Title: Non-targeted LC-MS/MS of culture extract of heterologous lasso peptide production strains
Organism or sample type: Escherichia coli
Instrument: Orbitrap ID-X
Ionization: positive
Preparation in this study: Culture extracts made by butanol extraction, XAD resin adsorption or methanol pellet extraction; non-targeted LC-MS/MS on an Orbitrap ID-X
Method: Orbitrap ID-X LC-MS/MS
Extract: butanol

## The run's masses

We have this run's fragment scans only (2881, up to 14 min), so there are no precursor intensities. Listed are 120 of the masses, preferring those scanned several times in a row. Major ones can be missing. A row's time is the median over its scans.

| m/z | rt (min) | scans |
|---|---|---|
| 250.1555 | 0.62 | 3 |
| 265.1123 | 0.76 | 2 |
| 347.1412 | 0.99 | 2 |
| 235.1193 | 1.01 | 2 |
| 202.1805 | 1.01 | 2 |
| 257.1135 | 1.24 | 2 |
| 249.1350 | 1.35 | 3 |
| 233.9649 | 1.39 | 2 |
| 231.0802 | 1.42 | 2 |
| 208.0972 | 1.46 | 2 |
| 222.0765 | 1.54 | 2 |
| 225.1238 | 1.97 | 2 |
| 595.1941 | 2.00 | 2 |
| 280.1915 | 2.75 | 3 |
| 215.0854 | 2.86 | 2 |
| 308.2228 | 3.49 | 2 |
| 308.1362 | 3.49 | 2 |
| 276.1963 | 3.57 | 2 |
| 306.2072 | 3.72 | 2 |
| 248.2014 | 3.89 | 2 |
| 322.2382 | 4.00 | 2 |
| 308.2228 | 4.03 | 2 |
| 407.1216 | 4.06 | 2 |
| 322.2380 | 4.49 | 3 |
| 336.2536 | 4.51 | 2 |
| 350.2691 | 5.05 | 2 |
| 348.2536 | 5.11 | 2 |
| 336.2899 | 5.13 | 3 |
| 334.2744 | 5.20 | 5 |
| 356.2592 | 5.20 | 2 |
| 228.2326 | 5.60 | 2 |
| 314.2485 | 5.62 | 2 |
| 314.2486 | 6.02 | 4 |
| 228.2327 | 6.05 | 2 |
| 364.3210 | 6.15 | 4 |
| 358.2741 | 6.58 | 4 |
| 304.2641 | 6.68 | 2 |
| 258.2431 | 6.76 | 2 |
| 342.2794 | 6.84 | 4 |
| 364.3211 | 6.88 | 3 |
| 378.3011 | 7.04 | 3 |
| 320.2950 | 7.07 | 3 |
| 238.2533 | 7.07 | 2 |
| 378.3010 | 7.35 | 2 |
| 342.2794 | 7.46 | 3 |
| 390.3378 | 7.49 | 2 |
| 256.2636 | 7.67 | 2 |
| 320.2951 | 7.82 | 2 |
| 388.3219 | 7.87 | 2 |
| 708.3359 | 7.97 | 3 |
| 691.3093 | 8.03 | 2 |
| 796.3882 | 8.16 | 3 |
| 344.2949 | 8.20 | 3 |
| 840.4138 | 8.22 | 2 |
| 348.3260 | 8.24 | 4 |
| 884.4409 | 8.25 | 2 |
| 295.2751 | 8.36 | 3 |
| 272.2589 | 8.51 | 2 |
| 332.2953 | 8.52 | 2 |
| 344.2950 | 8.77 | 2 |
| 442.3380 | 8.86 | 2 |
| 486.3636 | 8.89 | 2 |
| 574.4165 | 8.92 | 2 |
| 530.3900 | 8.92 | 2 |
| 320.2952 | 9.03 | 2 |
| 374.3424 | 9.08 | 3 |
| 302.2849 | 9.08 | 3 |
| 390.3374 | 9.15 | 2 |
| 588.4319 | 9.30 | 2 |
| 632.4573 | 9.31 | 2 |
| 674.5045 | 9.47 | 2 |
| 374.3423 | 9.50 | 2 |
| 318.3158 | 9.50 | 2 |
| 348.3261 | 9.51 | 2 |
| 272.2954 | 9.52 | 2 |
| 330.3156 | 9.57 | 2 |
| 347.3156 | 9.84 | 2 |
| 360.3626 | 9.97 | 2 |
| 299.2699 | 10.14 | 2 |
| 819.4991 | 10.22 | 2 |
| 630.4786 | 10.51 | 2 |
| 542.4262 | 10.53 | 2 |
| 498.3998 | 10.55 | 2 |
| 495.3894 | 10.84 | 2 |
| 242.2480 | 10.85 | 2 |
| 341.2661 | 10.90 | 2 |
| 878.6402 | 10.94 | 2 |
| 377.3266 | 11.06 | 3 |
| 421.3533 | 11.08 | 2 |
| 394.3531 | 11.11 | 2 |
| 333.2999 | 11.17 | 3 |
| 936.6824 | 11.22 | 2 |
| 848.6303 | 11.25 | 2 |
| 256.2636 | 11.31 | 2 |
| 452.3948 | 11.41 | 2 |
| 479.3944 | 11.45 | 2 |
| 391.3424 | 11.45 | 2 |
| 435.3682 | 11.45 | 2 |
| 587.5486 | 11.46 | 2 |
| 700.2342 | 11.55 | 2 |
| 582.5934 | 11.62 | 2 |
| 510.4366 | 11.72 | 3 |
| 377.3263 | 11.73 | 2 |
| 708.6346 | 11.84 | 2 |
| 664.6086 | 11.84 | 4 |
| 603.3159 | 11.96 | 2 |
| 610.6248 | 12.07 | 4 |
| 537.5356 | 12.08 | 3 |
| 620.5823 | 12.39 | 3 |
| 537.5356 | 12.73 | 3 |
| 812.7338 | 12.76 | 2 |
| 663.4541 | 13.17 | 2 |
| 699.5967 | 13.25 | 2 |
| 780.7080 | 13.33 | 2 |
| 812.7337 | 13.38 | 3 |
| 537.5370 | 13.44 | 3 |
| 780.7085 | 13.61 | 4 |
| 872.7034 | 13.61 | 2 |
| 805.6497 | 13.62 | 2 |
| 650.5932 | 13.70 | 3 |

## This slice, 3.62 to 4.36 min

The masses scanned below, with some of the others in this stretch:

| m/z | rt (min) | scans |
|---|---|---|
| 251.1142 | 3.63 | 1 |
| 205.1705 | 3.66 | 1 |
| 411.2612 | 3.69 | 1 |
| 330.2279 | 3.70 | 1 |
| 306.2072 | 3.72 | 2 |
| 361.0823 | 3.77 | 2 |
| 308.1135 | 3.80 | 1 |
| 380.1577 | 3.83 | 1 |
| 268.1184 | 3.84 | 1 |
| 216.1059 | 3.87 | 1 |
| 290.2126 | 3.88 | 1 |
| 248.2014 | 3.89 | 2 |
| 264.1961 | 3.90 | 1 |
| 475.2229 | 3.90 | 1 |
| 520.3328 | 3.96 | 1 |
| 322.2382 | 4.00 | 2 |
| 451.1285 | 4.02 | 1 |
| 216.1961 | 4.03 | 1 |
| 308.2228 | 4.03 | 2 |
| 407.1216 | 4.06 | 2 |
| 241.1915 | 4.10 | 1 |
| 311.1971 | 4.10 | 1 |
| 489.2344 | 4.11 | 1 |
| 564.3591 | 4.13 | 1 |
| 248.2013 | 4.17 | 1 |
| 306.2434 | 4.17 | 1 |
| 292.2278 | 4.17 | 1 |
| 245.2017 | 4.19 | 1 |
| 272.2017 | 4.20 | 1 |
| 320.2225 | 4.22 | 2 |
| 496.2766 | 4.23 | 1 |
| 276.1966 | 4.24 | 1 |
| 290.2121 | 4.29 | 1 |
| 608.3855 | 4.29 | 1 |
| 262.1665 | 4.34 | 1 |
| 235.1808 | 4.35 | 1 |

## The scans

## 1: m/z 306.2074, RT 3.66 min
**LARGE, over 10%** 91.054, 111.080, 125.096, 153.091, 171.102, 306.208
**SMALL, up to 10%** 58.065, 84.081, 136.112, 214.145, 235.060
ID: Ranked ion formulas (unconfirmed): C18H28NO3+, score 0.76. If right, neutral C18H27NO3, [M+H]+. Assuming C18H28NO3+: fragment formulas: 171.102 C9H15O3+, 153.091 C9H13O2+, 136.112 C9H14N+, 125.096 C8H13O+, 111.080 C7H11O+, 91.054 C7H7+, 84.081 C5H10N+, 58.065 C3H8N+.

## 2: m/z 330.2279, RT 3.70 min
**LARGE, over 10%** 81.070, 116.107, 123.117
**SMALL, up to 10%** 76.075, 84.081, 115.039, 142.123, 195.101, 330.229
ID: Ion C17H32NO5+, likely [M+H]+ of C17H31NO5; structure open.
Peaks:
  76.075 = C3H10NO+
  81.070 = C6H9+
  84.081 = C5H10N+
  115.039 = C5H7O3+
  116.107 = C6H14NO+
  123.117 = C9H15+
  142.123 = C8H16NO+
  330.229 = C17H32NO5+ precursor
Ranked candidates for C17H31NO5 [M+H]+:
  COCCN1C(C)(C)CC(OC(=O)CCCC(=O)O)CC1(C)C (in silico), p=0.09
  COCCN1C(C)(C)CC(OC(=O)CCC(=O)OC)CC1(C)C (in silico), p=0.06
  something else, p=0.85

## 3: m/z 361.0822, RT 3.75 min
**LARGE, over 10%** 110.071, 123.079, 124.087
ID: Fragments with one fitting formula: 124.087 C6H10N3+, 110.071 C5H8N3+. Ranked ion formulas (unconfirmed): C12H17N4O7S+, score 0.17.

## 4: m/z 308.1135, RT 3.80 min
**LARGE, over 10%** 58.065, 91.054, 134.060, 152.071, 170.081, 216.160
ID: Formula C15H17NO6 ([M+H]+), rings plus double bonds: 8. No structure assigned.
Peaks:
  58.065 = C3H8N+
  91.054 = C7H7+
  134.060 = C8H8NO+
  152.071 = C8H10NO2+
  170.081 = C8H12NO3+

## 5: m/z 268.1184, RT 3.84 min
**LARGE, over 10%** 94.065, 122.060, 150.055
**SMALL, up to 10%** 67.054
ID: Ion formula C13H18NO5+; adduct and structure open.
Peaks:
  67.054 = C5H7+
  94.065 = C6H8N+
  122.060 = C7H8NO+
  150.055 = C8H8NO2+

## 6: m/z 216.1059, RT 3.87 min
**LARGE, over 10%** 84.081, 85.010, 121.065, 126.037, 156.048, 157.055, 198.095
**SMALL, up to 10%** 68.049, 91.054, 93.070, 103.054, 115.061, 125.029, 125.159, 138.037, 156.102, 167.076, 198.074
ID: Ion C10H18NO2S+, likely [M+H]+ of C10H17NO2S; structure open.
Peaks:
  68.049 = C4H6N+
  84.081 = C5H10N+
  85.010 = C4H5S+
  91.054 = C7H7+
  93.070 = C7H9+
  121.065 = C8H9O+
  126.037 = C6H8NS+ (C4H10O2 lost)
  138.037 = C7H8NS+
  156.048 = C7H10NOS+ (C3H8O lost)
  156.102 = C8H14NO2+ (C2H4S lost)
  198.095 = C10H16NOS+ (H2O lost)

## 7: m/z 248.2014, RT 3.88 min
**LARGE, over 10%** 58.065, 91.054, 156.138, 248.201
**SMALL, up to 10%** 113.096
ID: Ion C16H26NO+, likely [M]+ of C16H26NO; structure open. Likely class: Benzene and substituted derivatives.
Peaks:
  58.065 = C3H8N+
  91.054 = C7H7+
  113.096 = C7H13O+
  156.138 = C9H18NO+ (C7H8 lost)
  248.201 = C16H26NO+ precursor
Ranked candidates for C16H26NO [M]+:
  CC(=O)CCCCC[N+](C)(C)Cc1ccccc1 (in silico), p=0.23
  something else, p=0.77

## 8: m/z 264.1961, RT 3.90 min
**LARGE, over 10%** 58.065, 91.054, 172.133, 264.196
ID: Ion C16H26NO2+, likely [M]+ of C16H26NO2; structure open.
Peaks:
  58.065 = C3H8N+
  91.054 = C7H7+
  172.133 = C9H18NO2+ (C7H8 lost)
  264.196 = C16H26NO2+ precursor
Ranked candidates for C16H26NO2 [M]+:
  C[N+](C)(CCCCCCC(=O)O)Cc1ccccc1 (in silico), p=0.18
  something else, p=0.82

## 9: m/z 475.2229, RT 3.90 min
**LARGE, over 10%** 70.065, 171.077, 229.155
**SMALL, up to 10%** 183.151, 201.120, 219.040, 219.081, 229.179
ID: Ion formula C20H35N4O7S+; adduct and structure open.
Peaks:
  70.065 = C4H8N+
  171.077 = C7H11N2O3+
  219.040 = C10H7N2O4+
  229.155 = C11H21N2O3+
  229.179 = C13H25O3+

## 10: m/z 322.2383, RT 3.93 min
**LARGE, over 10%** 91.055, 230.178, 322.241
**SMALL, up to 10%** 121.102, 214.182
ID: Ion formula C19H32NO3+; adduct and structure open. A better scan would help confirm this.
Peaks:
  91.055 = C7H7+
  322.241 = C19H32NO3+ precursor

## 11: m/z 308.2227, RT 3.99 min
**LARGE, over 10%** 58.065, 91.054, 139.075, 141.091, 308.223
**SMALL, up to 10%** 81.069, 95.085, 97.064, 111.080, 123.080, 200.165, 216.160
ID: Ion formula probably C18H30NO3+.
Peaks:
  58.065 = C3H8N+
  81.069 = C6H9+
  91.054 = C7H7+
  95.085 = C7H11+
  111.080 = C7H11O+
  123.080 = C8H11O+
  139.075 = C8H11O2+
  141.091 = C8H13O2+
  200.165 = C11H22NO2+
  216.160 = C11H22NO3+ (C7H8 lost)
  308.223 = C18H30NO3+ precursor

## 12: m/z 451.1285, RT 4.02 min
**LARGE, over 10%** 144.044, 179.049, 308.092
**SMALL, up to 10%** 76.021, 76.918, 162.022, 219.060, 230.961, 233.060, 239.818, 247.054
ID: Ion C19H23N4O7S+, likely [M+H]+ of C19H22N4O7S; structure open.
Peaks:
  76.021 = C2H6NS+
  144.044 = C9H6NO+
  162.022 = C5H8NO3S+
  233.060 = C16H9O2+
  247.054 = C12H11N2O2S+
Ranked candidates for C19H22N4O7S [M+H]+:
  NC(CCC(=O)NC(CSC(=O)c1c[nH]c2ccccc12)C(=O)NCC(=O)O)C(=O)O (in silico), p=0.12
  O=C(O)CNC(=O)C(CS)NC(=O)CCC(NC(=O)c1c[nH]c2ccccc12)C(=O)O (in silico), p=0.08
  something else, p=0.80

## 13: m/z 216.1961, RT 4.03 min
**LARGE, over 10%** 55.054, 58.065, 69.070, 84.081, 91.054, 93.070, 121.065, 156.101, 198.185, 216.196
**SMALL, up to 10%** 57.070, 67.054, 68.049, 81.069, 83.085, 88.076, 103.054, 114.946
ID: Ion formula C12H26NO2+; adduct and structure open.
Peaks:
  55.054 = C4H7+
  57.070 = C4H9+
  67.054 = C5H7+
  69.070 = C5H9+
  81.069 = C6H9+
  83.085 = C6H11+
  91.054 = C7H7+
  93.070 = C7H9+
  198.185 = C12H24NO+ (H2O lost)
  216.196 = C12H26NO2+ precursor

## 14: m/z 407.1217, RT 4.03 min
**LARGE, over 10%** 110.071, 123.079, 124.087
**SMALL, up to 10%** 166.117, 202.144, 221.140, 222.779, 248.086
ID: Fragments with one fitting formula: 124.087 C6H10N3+, 110.071 C5H8N3+. Ranked ion formulas (unconfirmed): C18H23N4O3S2+, score 0.17.

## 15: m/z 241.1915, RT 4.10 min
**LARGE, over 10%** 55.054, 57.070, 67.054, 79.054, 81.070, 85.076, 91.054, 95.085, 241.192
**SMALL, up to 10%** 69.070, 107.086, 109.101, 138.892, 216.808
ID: Ion formula C13H25N2O2+; adduct and structure open.
Peaks:
  55.054 = C4H7+
  57.070 = C4H9+
  67.054 = C5H7+
  69.070 = C5H9+
  79.054 = C6H7+
  81.070 = C6H9+
  85.076 = C4H9N2+
  91.054 = C7H7+
  95.085 = C7H11+
  107.086 = C8H11+
  109.101 = C8H13+
  241.192 = C13H25N2O2+ precursor

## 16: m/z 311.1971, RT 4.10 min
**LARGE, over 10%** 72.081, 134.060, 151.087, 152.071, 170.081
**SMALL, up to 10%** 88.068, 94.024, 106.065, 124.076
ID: Ion formula probably C16H27N2O4+.
Peaks:
  72.081 = C4H10N+
  106.065 = C7H8N+
  124.076 = C7H10NO+
  134.060 = C8H8NO+
  151.087 = C8H11N2O+
  152.071 = C8H10NO2+
  170.081 = C8H12NO3+

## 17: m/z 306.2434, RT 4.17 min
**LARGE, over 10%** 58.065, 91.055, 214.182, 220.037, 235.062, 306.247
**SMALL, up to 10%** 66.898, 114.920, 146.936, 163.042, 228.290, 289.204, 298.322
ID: Ranked ion formulas (unconfirmed): C19H32NO2+, score 0.68. If right, neutral C19H31NO2, [M+H]+. Assuming C19H32NO2+: assigned product ions: 91.055 C7H7+, 58.065 C3H8N+.

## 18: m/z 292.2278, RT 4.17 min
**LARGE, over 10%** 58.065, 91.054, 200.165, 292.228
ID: Ion C18H30NO2+, likely [M]+ of C18H30NO2; structure open. Likely class: Benzene and substituted derivatives.
Peaks:
  58.065 = C3H8N+
  91.054 = C7H7+
  200.165 = C11H22NO2+ (C7H8 lost)
  292.228 = C18H30NO2+ precursor
Ranked candidates for C18H30NO2 [M]+:
  C[N+](C)(CCCCCCCCC(=O)O)Cc1ccccc1 (in silico), p=0.13
  something else, p=0.87

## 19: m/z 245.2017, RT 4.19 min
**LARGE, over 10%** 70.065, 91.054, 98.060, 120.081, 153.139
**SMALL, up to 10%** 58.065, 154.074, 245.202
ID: Ion formula C16H25N2+; adduct and structure open.
Peaks:
  58.065 = C3H8N+
  70.065 = C4H8N+
  91.054 = C7H7+
  120.081 = C8H10N+
  153.139 = C9H17N2+ (C7H8 lost)
  245.202 = C16H25N2+ precursor

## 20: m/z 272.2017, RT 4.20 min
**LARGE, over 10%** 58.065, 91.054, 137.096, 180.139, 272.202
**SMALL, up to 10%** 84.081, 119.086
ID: Ion formula C18H26NO+; adduct and structure open.
Peaks:
  58.065 = C3H8N+
  91.054 = C7H7+
  137.096 = C9H13O+
  180.139 = C11H18NO+ (C7H8 lost)
  272.202 = C18H26NO+ precursor

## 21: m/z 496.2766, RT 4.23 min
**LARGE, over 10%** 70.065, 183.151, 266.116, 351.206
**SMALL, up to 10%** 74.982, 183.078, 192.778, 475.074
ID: Ion C23H38N5O7+, likely [M+H]+ of C23H37N5O7; structure open.
Peaks:
  70.065 = C4H8N+
  266.116 = C15H14N4O+•
  351.206 = C22H27N2O2+
Ranked candidates for C23H37N5O7 [M+H]+:
  CCC(C)C(NC(=O)C1CCCN1C(=O)CNC(=O)C1CCC(=O)N1)C(=O)NC(C(=O)O)C(C)C (in silico), p=0.08
  CC(C)CC(NC(=O)C1CCCN1C(=O)CNC(=O)C1CCC(=O)N1)C(=O)NC(C(=O)O)C(C)C (in silico), p=0.06
  something else, p=0.86

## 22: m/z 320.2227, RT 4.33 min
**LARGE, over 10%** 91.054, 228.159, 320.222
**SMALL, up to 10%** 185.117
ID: Ion formula C19H30NO3+; adduct and structure open.
Peaks:
  91.054 = C7H7+
  228.159 = C12H22NO3+ (C7H8 lost)
  320.222 = C19H30NO3+ precursor

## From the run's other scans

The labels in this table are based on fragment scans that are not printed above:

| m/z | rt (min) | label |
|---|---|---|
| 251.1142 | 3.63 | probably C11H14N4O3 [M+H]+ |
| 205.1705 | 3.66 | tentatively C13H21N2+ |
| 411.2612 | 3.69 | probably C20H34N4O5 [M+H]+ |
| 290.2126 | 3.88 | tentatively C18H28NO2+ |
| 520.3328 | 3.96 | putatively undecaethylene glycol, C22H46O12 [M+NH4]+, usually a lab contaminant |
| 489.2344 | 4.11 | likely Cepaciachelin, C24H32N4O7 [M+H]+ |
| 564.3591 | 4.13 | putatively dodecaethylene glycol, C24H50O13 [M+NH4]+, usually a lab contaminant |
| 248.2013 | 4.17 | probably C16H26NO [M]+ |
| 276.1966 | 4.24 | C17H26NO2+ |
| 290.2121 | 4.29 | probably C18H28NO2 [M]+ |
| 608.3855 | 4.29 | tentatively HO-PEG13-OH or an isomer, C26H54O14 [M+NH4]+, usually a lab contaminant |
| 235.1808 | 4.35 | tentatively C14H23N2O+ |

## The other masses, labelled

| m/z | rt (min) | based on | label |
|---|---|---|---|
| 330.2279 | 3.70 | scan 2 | probably C17H31NO5 [M+H]+ |
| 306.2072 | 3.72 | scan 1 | unassigned |
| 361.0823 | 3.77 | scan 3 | unassigned |
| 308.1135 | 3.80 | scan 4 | probably C15H17NO6 [M+H]+ |
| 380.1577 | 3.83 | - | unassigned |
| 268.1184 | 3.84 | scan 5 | C13H18NO5+ |
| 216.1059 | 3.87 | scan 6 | probably C10H17NO2S [M+H]+ |
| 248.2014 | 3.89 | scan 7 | probably C16H26NO [M]+ |
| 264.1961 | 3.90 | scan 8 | probably C16H26NO2 [M]+ |
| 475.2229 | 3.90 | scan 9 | C20H35N4O7S+ |
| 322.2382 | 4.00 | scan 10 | probably C19H32NO3+ |
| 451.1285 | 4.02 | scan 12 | probably C19H22N4O7S [M+H]+ |
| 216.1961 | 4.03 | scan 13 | C12H26NO2+ |
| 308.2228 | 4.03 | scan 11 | tentatively C18H30NO3+ |
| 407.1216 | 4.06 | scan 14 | unassigned |
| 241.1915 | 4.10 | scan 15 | C13H25N2O2+ |
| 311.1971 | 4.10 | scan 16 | tentatively C16H27N2O4+ |
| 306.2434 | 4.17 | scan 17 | unassigned |
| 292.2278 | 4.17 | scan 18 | probably C18H30NO2 [M]+ |
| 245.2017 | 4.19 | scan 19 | C16H25N2+ |
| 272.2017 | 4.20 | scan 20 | C18H26NO+ |
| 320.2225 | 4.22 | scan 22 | C19H30NO3+ |
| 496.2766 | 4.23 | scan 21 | probably C23H37N5O7 [M+H]+ |
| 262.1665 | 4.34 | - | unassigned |